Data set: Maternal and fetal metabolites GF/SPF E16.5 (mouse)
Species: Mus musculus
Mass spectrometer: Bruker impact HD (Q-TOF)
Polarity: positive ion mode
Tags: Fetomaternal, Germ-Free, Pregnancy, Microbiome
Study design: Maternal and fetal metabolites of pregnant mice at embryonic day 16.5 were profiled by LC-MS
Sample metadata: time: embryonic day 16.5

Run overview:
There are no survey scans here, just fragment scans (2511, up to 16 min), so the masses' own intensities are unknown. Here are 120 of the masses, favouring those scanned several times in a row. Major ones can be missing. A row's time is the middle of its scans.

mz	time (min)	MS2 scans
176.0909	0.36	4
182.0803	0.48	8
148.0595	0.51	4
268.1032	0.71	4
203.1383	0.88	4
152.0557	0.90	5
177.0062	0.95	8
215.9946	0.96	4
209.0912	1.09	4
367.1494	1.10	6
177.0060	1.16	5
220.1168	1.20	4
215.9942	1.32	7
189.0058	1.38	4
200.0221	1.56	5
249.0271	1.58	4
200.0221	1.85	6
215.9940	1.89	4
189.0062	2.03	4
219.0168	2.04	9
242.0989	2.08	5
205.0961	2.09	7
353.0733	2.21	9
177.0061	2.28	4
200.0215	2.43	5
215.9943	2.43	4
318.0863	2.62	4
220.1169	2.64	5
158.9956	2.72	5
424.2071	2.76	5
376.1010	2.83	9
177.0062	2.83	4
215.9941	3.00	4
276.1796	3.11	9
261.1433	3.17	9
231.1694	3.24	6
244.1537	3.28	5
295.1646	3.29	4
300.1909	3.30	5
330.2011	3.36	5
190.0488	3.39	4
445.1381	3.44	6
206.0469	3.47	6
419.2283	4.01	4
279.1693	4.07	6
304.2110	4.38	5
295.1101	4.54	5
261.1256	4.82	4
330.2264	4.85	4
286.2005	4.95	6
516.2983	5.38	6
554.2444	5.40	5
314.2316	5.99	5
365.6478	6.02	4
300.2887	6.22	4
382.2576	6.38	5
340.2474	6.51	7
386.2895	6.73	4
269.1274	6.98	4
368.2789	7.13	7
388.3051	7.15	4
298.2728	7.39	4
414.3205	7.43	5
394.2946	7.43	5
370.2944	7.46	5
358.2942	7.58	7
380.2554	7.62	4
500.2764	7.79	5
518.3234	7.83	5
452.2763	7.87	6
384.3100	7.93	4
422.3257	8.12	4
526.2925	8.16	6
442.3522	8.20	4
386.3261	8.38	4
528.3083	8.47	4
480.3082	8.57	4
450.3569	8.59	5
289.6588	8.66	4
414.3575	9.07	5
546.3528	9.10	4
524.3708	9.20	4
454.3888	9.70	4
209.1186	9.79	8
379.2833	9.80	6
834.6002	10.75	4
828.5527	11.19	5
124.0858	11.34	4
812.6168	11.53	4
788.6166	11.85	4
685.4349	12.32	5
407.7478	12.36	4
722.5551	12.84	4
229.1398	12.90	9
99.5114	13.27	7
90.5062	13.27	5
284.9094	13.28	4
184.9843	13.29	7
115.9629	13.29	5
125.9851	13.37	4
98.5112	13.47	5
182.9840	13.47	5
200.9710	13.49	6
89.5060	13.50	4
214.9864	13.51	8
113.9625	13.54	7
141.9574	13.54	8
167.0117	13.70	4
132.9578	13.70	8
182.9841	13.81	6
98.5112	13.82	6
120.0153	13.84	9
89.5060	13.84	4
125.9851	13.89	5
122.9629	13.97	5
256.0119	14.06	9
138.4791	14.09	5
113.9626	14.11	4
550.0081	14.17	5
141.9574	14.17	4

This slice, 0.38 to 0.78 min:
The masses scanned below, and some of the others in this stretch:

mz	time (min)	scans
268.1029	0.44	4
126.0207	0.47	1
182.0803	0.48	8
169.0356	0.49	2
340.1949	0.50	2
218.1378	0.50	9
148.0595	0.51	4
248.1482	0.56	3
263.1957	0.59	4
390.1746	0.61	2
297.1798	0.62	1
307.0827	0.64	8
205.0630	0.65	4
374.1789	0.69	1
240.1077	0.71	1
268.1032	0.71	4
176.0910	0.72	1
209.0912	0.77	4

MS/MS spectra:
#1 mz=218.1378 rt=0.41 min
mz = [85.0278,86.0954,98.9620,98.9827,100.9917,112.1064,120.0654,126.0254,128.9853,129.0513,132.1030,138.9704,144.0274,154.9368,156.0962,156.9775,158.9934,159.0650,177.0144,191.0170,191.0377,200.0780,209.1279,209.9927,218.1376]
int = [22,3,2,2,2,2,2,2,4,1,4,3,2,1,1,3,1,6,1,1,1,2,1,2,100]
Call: Composition C10H20NO4+; not identified further. (p = 0.93).
Fragment ions:
85.0278 C4H5O2+ (C6H15NO2 lost)
86.0954 C5H12N+ (C5H8O4 lost)
120.0654 C4H10NO3+ (C6H10O lost)
159.0650 C7H11O4+ (C3H9N lost)
218.1376 precursor

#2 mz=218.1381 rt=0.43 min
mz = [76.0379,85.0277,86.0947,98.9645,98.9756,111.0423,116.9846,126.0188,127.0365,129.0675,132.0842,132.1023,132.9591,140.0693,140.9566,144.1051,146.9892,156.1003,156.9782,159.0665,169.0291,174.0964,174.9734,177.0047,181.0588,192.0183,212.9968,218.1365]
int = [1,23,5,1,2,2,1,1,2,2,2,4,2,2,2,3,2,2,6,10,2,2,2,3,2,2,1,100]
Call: Composition C10H20NO4+; not identified further. (p = 0.99).
Fragment ions:
76.0379 C2H6NO2+ (C8H14O2 lost)
85.0277 C4H5O2+ (C6H15NO2 lost)
86.0947 C5H12N+ (C5H8O4 lost)
111.0423 C6H7O2+
132.1023 C6H14NO2+ (C4H6O2 lost)
140.0693 C7H10NO2+
156.1003 C8H14NO2+ (C2H6O2 lost)
218.1365 precursor

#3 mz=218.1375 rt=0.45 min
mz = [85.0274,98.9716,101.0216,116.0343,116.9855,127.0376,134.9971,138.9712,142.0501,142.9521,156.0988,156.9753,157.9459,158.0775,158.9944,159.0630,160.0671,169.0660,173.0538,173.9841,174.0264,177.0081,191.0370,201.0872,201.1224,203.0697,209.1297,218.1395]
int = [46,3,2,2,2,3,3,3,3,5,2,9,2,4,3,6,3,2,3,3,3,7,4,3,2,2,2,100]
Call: Composition C10H20NO4+; not identified further. (p = 0.99).
Fragment ions:
85.0274 C4H5O2+ (C6H15NO2 lost)
101.0216 C4H5O3+ (C6H15NO lost)
116.0343 C4H6NO3+ (C6H14O lost)
159.0630 C7H11O4+ (C3H9N lost)
218.1395 precursor

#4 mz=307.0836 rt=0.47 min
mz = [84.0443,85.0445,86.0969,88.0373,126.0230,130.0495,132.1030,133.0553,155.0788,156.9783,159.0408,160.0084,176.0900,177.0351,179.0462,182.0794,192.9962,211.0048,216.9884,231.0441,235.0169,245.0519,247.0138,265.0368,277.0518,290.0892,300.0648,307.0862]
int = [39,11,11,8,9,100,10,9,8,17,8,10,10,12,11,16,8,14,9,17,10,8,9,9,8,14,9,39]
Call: Small ions: 88.0373 C3H6NO2+, 86.0969 C5H12N+, 84.0443 C4H6NO+. Possible markers: 84.0443 (glutamate or glutamine fragment). No formula scored well. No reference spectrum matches.

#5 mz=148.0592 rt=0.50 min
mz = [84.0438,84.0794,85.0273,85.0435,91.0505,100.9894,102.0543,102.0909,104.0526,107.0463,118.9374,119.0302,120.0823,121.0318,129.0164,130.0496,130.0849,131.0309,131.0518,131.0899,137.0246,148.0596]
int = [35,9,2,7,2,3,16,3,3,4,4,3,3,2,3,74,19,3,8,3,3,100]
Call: [M+H]+ of C5H9NO4, probably glutamic acid, NC(CCC(=O)O)C(=O)O. (p = 0.75). Likely class: Carboxylic acids and derivatives. This scan alone may not settle the call.
Fragment ions:
84.0438 C4H6NO+ (CH2O2 + H2O lost)
102.0543 C4H8NO2+ (CH2O2 lost)
130.0496 C5H8NO3+ (H2O lost)
148.0596 precursor
Chance of each structure for C5H9NO4 [M+H]+:
glutamic acid, NC(CCC(=O)O)C(=O)O, p=75%
threo-beta-Methylaspartic acid, CC(C(=O)O)C(N)C(=O)O, p=4%
none of these, p=21%

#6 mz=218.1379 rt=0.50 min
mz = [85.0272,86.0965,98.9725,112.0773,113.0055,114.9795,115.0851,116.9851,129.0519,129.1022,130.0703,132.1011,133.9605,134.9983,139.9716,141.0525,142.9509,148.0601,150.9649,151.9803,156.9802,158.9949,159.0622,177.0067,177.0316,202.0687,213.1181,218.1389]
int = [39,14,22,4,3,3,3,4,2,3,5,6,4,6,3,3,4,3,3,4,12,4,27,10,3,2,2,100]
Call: Best ion formula, uncertain: C10H20NO4+.

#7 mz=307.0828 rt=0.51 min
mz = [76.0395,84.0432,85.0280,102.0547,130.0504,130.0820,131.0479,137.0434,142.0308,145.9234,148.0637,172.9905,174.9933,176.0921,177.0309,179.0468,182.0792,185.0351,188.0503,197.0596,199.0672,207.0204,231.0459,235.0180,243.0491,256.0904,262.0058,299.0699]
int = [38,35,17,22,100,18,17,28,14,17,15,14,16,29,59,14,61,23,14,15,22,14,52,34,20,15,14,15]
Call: Small ions: 102.0547 C4H8NO2+, 85.0280 C4H5O2+, 76.0395 C2H6NO2+. No formula scored well. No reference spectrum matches.

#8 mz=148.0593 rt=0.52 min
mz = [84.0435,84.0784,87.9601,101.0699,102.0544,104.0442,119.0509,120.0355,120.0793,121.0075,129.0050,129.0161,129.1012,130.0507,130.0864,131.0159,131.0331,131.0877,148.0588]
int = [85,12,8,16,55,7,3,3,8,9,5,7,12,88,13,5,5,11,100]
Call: Composition C5H10NO4+; not identified further. This scan alone may not settle the call.

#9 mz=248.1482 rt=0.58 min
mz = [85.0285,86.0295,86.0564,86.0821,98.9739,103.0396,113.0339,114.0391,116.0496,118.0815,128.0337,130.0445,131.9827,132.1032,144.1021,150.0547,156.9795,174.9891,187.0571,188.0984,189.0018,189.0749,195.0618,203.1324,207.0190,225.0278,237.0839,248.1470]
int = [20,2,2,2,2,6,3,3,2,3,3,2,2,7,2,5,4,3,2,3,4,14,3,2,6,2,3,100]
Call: CAR 4:0;O, C11H21NO5, [M+H]+; acylcarnitine by its class-specific fragments.
Fragment ions:
85.0285 C4H5O2+ (C7H17NO3 lost)
103.0396 C4H7O3+ (C7H15NO2 lost)
116.0496 C8H6N+
128.0337 C5H6NO3+
144.1021 C7H14NO2+ (C4H8O3 lost)
150.0547 C8H8NO2+
189.0749 C8H13O5+ (C3H9N lost)
248.1470 precursor

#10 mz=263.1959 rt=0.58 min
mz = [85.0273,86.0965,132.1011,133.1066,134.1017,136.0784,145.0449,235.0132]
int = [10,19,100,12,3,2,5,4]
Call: Composition C12H27N2O4+; not identified further. (p = 1.00). Likely class: Carboxylic acids and derivatives.
Fragment ions:
85.0273 C4H5O2+
86.0965 C5H12N+ (C7H15NO4 lost)
132.1011 C6H14NO2+ (C6H13NO2 lost)

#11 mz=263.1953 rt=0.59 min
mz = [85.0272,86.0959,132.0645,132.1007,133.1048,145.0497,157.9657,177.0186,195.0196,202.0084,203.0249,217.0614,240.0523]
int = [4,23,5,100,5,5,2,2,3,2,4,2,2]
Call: Composition C12H27N2O4+; not identified further. (p = 1.00). Likely class: Carboxylic acids and derivatives.
Fragment ions:
85.0272 C4H5O2+
86.0959 C5H12N+ (C7H15NO4 lost)
132.0645 C5H10NO3+ (C7H17NO lost)
132.1007 C6H14NO2+ (C6H13NO2 lost)

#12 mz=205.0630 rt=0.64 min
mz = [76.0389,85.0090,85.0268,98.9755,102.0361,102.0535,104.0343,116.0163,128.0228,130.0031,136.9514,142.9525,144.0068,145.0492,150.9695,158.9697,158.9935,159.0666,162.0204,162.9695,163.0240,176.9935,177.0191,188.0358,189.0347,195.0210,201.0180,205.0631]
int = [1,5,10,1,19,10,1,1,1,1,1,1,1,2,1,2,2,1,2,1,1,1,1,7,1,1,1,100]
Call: C7H13N2O3S+; most likely C7H12N2O3S as [M+H]+. No structure assigned. (p = 0.83).
Fragment ions:
76.0389 C2H6NO2+ (C5H7NOS lost)
85.0090 C4H5S+ (C3H8N2O3 lost)
85.0268 C4H5O2+ (C3H8N2OS lost)
102.0361 C4H8NS+ (C3H5NO3 lost)
102.0535 C4H8NO2+ (C3H5NOS lost)
116.0163 C4H6NOS+ (C3H7NO2 lost)
162.0204 C5H8NO3S+ (C2H5N lost)
188.0358 C7H10NO3S+ (NH3 lost)
205.0631 precursor
Chance of each structure for C7H12N2O3S [M+H]+:
2-[(2-methyl-1,3-thiazolidine-4-carbonyl)amino]acetic acid, CC1NC(C(=O)NCC(=O)O)CS1, p=32%
none of these, p=68%

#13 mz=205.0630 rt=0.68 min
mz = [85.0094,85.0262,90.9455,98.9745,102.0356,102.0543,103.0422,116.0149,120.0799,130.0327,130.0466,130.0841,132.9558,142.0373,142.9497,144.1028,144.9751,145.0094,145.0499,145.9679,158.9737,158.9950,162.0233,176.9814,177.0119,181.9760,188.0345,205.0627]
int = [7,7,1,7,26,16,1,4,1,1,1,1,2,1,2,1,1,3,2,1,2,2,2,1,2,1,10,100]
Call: C7H13N2O3S+; most likely C7H12N2O3S as [M+H]+. No structure assigned. (p = 0.79). Likely class: Carboxylic acids and derivatives. This scan alone may not settle the call.
Fragment ions:
85.0094 C4H5S+ (C3H8N2O3 lost)
102.0356 C4H8NS+ (C3H5NO3 lost)
102.0543 C4H8NO2+ (C3H5NOS lost)
116.0149 C4H6NOS+ (C3H7NO2 lost)
205.0627 precursor
Chance of each structure for C7H12N2O3S [M+H]+:
2-[(2-methyl-1,3-thiazolidine-4-carbonyl)amino]acetic acid, CC1NC(C(=O)NCC(=O)O)CS1, p=27%
none of these, p=73%

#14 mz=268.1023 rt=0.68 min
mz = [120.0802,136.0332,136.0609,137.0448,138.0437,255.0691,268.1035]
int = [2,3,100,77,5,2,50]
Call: [M+H]+ of C10H13N5O4, probably Adenosine, Nc1ncnc2c1ncn2C1OC(CO)C(O)C1O. (p = 0.81).
Fragment ions:
136.0609 C5H6N5+ protonated adenine
137.0448 C5H5N4O+ (C5H9NO3 lost)
268.1035 precursor
Chance of each structure for C10H13N5O4 [M+H]+:
Adenosine, Nc1ncnc2c1ncn2C1OC(CO)C(O)C1O, p=81%
none of these, p=19%

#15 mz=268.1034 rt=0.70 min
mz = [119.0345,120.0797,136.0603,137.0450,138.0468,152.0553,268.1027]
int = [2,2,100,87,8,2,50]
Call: [M+H]+ of C10H13N5O4, probably Adenosine, Nc1ncnc2c1ncn2C1OC(CO)C(O)C1O. (p = 0.80). Likely class: Purine nucleosides.
Fragment ions:
136.0603 C5H6N5+ protonated adenine
137.0450 C5H5N4O+ (C5H9NO3 lost)
268.1027 precursor
Chance of each structure for C10H13N5O4 [M+H]+:
Adenosine, Nc1ncnc2c1ncn2C1OC(CO)C(O)C1O, p=80%
none of these, p=20%

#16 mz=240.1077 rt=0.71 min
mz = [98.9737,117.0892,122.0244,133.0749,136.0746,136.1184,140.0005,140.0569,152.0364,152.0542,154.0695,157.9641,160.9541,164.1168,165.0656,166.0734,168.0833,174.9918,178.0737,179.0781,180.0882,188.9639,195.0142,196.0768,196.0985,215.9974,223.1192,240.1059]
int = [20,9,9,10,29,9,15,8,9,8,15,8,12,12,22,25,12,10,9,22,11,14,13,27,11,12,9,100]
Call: [M+H]+ of C9H13N5O3; best candidate, uncertain: Dihydrobiopterin, CC(O)C(O)C1=Nc2c([nH]c(N)nc2=O)NC1.

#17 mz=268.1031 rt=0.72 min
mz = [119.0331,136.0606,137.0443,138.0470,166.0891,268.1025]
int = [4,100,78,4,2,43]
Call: [M+H]+ of C10H13N5O4, probably Adenosine, Nc1ncnc2c1ncn2C1OC(CO)C(O)C1O. (p = 0.82).
Fragment ions:
136.0606 C5H6N5+ protonated adenine
137.0443 C5H5N4O+ (C5H9NO3 lost)
268.1025 precursor
Chance of each structure for C10H13N5O4 [M+H]+:
Adenosine, Nc1ncnc2c1ncn2C1OC(CO)C(O)C1O, p=82%
none of these, p=18%

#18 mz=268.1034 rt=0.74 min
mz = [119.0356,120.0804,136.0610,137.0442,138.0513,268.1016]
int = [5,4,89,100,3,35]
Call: [M+H]+ of C10H13N5O4, probably Adenosine, Nc1ncnc2c1ncn2C1OC(CO)C(O)C1O. (p = 0.81). Likely class: Purine nucleosides.
Fragment ions:
136.0610 C5H6N5+ protonated adenine
137.0442 C5H5N4O+ (C5H9NO3 lost)
268.1016 precursor
Chance of each structure for C10H13N5O4 [M+H]+:
Adenosine, Nc1ncnc2c1ncn2C1OC(CO)C(O)C1O, p=81%
none of these, p=19%

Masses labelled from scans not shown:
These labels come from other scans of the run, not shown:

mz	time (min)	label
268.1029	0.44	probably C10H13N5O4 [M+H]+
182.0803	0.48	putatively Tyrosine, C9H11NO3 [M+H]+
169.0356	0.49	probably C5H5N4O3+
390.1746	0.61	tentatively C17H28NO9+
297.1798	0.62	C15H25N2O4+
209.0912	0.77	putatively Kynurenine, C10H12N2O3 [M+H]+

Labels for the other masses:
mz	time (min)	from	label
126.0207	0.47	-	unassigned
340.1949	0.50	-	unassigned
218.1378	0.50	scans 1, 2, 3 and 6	C10H20NO4+
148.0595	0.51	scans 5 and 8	likely glutamic acid, C5H9NO4 [M+H]+
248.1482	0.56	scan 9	CAR 4:0;O, C11H21NO5 [M+H]+
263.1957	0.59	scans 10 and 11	C12H27N2O4+
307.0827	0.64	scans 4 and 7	unassigned
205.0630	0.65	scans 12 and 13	probably C7H12N2O3S [M+H]+
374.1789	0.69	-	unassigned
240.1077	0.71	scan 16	tentatively Dihydrobiopterin, C9H13N5O3 [M+H]+
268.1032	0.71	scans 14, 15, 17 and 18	likely Adenosine, C10H13N5O4 [M+H]+
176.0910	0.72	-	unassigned